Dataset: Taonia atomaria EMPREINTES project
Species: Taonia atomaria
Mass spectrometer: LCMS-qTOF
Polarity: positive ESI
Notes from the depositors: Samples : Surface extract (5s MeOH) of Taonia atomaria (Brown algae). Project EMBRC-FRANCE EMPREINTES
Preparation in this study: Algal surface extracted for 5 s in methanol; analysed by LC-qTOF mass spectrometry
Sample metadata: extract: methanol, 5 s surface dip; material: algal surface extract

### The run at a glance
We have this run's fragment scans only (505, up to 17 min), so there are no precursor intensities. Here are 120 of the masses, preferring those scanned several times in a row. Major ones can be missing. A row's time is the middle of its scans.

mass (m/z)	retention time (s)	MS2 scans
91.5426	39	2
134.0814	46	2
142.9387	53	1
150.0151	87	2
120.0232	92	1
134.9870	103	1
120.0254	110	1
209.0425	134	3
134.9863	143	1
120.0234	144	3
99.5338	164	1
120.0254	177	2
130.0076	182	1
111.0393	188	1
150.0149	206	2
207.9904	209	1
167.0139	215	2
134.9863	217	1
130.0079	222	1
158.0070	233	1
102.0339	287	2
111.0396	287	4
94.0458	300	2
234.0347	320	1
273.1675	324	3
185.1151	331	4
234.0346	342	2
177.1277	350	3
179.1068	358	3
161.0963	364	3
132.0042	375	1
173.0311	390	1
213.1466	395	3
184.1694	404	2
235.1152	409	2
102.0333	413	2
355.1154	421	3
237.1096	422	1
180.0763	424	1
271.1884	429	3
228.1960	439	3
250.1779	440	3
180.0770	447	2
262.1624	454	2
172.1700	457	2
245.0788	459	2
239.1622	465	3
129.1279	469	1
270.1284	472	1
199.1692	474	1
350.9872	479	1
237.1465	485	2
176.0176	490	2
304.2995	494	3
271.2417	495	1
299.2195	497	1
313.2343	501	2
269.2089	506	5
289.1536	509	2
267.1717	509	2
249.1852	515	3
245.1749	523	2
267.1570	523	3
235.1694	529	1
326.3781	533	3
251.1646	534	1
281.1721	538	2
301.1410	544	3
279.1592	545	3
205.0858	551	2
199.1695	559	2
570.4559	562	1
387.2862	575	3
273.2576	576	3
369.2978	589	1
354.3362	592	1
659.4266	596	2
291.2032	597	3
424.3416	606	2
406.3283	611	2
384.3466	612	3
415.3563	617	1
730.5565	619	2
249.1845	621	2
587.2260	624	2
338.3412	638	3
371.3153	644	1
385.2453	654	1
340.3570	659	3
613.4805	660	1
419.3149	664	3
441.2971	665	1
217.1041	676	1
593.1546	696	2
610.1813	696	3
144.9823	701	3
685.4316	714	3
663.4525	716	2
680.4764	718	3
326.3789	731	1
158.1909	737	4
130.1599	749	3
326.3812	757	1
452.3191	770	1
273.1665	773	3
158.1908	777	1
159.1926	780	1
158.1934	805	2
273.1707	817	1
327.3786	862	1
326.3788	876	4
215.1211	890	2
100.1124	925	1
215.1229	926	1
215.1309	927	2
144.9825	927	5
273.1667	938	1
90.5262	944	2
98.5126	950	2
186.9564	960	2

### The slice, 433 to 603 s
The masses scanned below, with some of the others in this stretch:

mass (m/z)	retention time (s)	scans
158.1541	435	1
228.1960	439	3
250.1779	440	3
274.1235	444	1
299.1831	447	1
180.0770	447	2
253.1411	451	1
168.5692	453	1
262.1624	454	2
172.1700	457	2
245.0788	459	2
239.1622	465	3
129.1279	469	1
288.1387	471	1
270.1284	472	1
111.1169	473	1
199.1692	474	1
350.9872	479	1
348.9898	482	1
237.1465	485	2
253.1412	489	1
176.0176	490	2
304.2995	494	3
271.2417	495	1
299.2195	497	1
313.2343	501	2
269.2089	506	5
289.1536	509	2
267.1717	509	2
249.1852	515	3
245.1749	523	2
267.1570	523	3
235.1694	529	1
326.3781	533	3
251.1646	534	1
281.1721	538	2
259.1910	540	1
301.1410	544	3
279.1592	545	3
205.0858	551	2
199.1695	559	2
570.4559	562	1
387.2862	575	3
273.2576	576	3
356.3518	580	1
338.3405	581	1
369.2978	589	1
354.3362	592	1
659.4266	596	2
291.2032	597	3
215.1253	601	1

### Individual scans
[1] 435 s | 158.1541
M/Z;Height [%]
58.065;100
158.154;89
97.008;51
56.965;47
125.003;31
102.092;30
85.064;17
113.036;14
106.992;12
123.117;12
Best ion formula, uncertain: C9H20NO+. This scan alone may not settle the call.
Peak assignments:
- 58.065: C3H8N+ loss of C6H12O
- 85.064: C5H9O+ loss of C4H11N
- 102.092: C5H12NO+ loss of C4H8
- 123.117: C9H15+ loss of H2O + NH3
- 158.154: precursor
Ranked candidates for C9H19NO [M+H]+:
- 2,2,6,6-Tetramethyl-4-piperidinol, CC1(C)CC(O)CC(C)(C)N1 0.27
- something else 0.73

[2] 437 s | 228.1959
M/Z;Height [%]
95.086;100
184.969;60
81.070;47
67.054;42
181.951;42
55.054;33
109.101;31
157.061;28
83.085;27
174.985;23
The ion is C13H26NO2+. Much of the strong signal is not assigned to this ion.

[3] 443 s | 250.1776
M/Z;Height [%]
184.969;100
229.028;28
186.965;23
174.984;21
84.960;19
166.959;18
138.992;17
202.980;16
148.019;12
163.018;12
The ion is C13H25NNaO2+. Another ion of the same compound would help confirm this. Much of the strong signal is not assigned to this ion.

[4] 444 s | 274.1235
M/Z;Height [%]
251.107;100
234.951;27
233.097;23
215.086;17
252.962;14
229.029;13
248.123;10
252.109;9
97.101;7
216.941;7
Small ions: 97.101 C7H13+.

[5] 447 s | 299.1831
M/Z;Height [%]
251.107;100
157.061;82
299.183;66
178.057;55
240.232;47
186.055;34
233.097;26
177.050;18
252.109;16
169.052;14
Not annotated.

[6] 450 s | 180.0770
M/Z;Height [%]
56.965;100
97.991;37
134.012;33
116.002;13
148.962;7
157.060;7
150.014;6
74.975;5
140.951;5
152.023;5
Not annotated.

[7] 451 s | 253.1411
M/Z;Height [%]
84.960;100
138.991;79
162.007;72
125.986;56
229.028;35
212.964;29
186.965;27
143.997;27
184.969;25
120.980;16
Unassigned.

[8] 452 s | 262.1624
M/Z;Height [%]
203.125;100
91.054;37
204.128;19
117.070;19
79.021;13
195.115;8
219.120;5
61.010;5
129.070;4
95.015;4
Small ions: 117.070 C9H9+, 91.054 C7H7+.

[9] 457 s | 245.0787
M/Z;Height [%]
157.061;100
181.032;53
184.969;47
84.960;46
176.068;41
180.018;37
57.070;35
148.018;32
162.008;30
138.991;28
Best ion formula, uncertain: C12H14NaO4+. Much of the strong signal is not assigned to this ion.

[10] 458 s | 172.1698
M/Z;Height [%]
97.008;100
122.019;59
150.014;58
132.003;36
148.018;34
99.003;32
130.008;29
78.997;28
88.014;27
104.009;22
Best ion formula, uncertain: C10H22NO+. Much of the strong signal is not assigned to this ion.

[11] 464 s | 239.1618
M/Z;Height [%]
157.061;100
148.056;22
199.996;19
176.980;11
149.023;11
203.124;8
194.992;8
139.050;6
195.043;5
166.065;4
Best ion formula, uncertain: C14H23O3+. The call may need more than this one scan. Much of the strong signal is not assigned to this ion.

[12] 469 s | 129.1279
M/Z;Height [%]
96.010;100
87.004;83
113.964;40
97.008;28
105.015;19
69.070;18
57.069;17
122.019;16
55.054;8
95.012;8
Small ions: 69.070 C5H9+, 57.069 C4H9+, 55.054 C4H7+.

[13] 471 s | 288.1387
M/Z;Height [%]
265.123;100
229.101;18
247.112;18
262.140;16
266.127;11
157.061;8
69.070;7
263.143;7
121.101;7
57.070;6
Small ions: 121.101 C9H13+, 69.070 C5H9+, 57.070 C4H9+.

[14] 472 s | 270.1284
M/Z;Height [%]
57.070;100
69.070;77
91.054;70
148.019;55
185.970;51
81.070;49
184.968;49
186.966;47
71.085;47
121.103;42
Small ions: 91.054 C7H7+, 81.070 C6H9+, 71.085 C5H11+, 69.070 C5H9+, 57.070 C4H9+.

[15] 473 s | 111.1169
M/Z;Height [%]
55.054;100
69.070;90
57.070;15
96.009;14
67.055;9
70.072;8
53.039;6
Likely formula C8H16O ([M+H-H2O]+, ion C8H15+). This scan alone may not settle the call.
Peak assignments:
- 53.039: C4H5+ loss of C4H10
- 55.054: C4H7+ loss of C4H8
- 57.070: C4H9+ loss of C4H6
- 67.055: C5H7+ loss of C3H8
- 69.070: C5H9+ loss of C3H6
Ranked candidates for C8H16O [M+H-H2O]+:
- Octanal, CCCCCCCC=O 0.18
- 1-Octen-3-ol, C=CC(O)CCCCC 0.09
- 2-Octanone, CCCCCCC(C)=O 0.05
- something else 0.68

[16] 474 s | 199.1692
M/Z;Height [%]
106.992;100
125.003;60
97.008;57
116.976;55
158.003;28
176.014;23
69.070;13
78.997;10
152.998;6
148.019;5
Likely formula C12H22O2 ([M+H]+, ion C12H23O2+). Much of the strong signal is not assigned to this ion.

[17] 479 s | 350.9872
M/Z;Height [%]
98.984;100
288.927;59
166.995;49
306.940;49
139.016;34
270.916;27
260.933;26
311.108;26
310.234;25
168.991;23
Unassigned.

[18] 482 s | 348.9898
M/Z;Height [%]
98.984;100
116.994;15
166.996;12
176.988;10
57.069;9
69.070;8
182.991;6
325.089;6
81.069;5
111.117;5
Small ions: 111.117 C8H15+, 69.070 C5H9+, 57.069 C4H9+.

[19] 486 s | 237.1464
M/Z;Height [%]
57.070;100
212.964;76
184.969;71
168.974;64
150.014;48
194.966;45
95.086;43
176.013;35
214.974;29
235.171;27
Best ion formula, uncertain: C14H21O3+. Much of the strong signal is not assigned to this ion.

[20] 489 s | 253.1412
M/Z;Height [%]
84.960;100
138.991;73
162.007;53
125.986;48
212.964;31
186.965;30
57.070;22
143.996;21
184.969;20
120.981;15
Best ion formula, uncertain: C14H21O4+. The call may need more than this one scan. Much of the strong signal is not assigned to this ion.

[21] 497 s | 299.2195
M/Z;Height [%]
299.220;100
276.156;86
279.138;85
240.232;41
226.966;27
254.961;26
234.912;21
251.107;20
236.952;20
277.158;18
No confident match or formula.

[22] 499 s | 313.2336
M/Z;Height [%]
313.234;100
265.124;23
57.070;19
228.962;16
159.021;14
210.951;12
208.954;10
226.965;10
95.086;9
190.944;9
Small ions: 95.086 C7H11+, 57.070 C4H9+.

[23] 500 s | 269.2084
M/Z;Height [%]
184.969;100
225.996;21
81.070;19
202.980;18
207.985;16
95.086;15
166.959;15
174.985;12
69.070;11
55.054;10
Small ions: 69.070 C5H9+, 55.054 C4H7+.

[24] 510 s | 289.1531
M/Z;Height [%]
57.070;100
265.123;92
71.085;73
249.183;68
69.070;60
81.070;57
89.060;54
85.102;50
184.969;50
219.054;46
Small ions: 89.060 C4H9O2+, 85.102 C6H13+, 81.070 C6H9+, 71.085 C5H11+, 69.070 C5H9+, 57.070 C4H9+.

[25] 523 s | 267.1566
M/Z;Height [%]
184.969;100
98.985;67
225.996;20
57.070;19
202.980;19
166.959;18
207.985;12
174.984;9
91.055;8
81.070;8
Best ion formula, uncertain: C13H24NaO4+. Another ion of the same compound would help confirm this. Much of the strong signal is not assigned to this ion.

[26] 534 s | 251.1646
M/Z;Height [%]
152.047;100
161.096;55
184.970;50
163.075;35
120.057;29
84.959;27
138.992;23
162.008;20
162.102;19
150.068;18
Likely formula C15H22O3 ([M+H]+, ion C15H23O3+).
Peak assignments:
- 161.096: C11H13O+ loss of C4H10O2
- 163.075: C10H11O2+ loss of C5H12O

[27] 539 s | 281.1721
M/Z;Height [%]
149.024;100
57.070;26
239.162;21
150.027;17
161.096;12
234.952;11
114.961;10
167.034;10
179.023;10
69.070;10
Best ion formula, uncertain: C16H25O4+. The call may need more than this one scan.
Peak assignments:
- 57.070: C4H9+
- 69.070: C5H9+
- 149.024: C8H5O3+
- 161.096: C11H13O+ loss of C5H12O3
- 167.034: C8H7O4+ loss of C8H18

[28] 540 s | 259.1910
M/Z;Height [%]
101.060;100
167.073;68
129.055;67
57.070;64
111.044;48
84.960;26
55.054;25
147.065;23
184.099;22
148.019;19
Best ion formula, uncertain: C14H27O4+.
Peak assignments:
- 55.054: C4H7+
- 57.070: C4H9+
- 101.060: C5H9O2+ loss of C9H18O2
- 111.044: C6H7O2+
- 129.055: C6H9O3+ loss of C8H18O
- 147.065: C6H11O4+ loss of C8H16

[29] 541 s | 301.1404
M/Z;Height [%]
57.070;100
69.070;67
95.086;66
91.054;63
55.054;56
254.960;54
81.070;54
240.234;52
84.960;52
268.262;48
Best ion formula, uncertain: C16H22NaO4+. This scan alone may not settle the call.

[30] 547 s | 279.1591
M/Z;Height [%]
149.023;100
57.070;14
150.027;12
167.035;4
Tentatively Dibutyl phthalate, CCCCOC(=O)c1ccccc1C(=O)OCCCC or a related isomer (C16H22O4, [M+H]+).
Peak assignments:
- 57.070: C4H9+
- 149.023: C8H5O3+ loss of C8H18O
- 167.035: C8H7O4+ loss of C8H16

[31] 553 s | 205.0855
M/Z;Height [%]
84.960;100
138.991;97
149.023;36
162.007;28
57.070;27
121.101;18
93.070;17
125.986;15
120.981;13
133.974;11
Best ion formula, uncertain: C12H13O3+. Much of the strong signal is not assigned to this ion.

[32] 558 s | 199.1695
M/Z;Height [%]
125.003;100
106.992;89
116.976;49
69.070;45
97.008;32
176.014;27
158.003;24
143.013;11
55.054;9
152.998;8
Likely formula C12H22O2 ([M+H]+, ion C12H23O2+). Much of the strong signal is not assigned to this ion.

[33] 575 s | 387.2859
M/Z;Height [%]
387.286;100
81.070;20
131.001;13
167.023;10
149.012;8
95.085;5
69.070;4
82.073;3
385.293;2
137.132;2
Small ions: 137.132 C10H17+, 95.085 C7H11+, 81.070 C6H9+, 69.070 C5H9+.

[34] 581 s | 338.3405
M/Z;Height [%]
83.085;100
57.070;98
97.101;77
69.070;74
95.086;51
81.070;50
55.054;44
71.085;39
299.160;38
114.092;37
The ion is C22H44NO+. Likely class: Fatty Acyls. This scan alone may not settle the call.
Peak assignments:
- 55.054: C4H7+
- 57.070: C4H9+
- 69.070: C5H9+
- 71.085: C5H11+
- 81.070: C6H9+
- 83.085: C6H11+
- 95.086: C7H11+
- 97.101: C7H13+
- 114.092: C6H12NO+

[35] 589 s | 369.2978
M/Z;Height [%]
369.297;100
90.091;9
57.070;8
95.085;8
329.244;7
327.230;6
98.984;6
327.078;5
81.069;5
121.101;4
Best ion formula, uncertain: C22H41O4+.

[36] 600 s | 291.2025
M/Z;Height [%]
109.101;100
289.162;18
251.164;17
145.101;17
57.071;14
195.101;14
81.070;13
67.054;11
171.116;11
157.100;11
Small ions: 109.101 C8H13+, 81.070 C6H9+, 67.054 C5H7+, 57.071 C4H9+.

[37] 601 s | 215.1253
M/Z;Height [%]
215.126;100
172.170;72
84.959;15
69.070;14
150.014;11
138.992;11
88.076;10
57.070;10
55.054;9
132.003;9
Best ion formula, uncertain: C9H20NaO4+.

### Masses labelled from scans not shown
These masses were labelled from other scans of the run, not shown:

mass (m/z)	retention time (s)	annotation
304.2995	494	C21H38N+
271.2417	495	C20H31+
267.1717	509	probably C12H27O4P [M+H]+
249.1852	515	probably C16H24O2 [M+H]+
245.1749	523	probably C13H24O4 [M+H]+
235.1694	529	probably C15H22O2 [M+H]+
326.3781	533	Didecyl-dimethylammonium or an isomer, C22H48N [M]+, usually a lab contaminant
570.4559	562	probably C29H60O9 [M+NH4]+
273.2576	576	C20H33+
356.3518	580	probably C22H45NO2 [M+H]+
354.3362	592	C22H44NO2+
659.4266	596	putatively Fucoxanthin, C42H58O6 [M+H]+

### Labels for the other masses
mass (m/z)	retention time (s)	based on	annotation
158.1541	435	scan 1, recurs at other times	tentatively C9H20NO+ (perhaps background, or a peak's tail)
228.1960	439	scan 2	probably C13H26NO2+ (the spectrum may be mixed)
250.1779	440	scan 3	probably C13H25NNaO2+ (the spectrum may be mixed)
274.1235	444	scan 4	no label
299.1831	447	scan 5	no label
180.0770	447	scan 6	no label
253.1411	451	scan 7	no label
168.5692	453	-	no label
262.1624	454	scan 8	no label
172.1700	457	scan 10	tentatively C10H22NO+ (the spectrum may be mixed)
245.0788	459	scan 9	tentatively C12H14NaO4+ (the spectrum may be mixed)
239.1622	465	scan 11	tentatively C14H23O3+ (the spectrum may be mixed)
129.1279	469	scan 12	no label
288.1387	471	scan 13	no label
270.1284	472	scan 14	no label
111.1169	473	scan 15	probably C8H16O [M+H-H2O]+
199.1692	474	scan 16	probably C12H22O2 [M+H]+ (the spectrum may be mixed)
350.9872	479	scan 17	no label
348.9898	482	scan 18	no label
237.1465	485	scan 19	tentatively C14H21O3+ (the spectrum may be mixed)
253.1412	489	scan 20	tentatively C14H21O4+ (the spectrum may be mixed)
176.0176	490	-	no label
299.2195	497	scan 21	no label
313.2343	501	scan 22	no label
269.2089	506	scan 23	no label
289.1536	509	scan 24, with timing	probably [M+Na]+ of the molecule that gives 267.1717 (C12H27O4P)
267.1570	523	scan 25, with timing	probably [M+Na]+ of the molecule that gives 245.1749 (C13H24O4)
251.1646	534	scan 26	probably C15H22O3 [M+H]+
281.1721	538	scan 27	tentatively C16H25O4+
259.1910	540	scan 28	tentatively C14H27O4+
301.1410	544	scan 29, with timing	probably [M+Na]+ of the molecule that gives 279.1592 (tentatively Dibutyl phthalate or an isomer), usually a lab contaminant
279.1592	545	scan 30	tentatively Dibutyl phthalate or an isomer, C16H22O4 [M+H]+, usually a lab contaminant
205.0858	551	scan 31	tentatively C12H13O3+ (the spectrum may be mixed)
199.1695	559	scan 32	probably C12H22O2 [M+H]+ (the spectrum may be mixed)
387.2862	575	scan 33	no label
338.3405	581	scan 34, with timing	probably [M+H-H2O]+ of the molecule that gives 356.3518 (C22H45NO2)
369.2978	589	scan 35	tentatively C22H41O4+
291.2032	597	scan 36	no label
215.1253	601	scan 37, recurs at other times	tentatively C9H20NaO4+ (perhaps background, or a peak's tail)

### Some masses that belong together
- At 509 s, 2 masses probably come from one molecule, C12H27O4P: 267.1717 [M+H]+ and 289.1536 [M+Na]+.
- At 523 s, 2 masses probably come from one molecule, C13H24O4: 245.1749 [M+H]+ and 267.1570 [M+Na]+.
- At 545 s, 2 masses probably come from one molecule, tentatively Dibutyl phthalate or an isomer (C16H22O4), usually a lab contaminant: 279.1592 [M+H]+ and 301.1410 [M+Na]+.
- At 580 s, 2 masses probably come from one molecule, C22H45NO2: 356.3518 [M+H]+ and 338.3405 [M+H-H2O]+.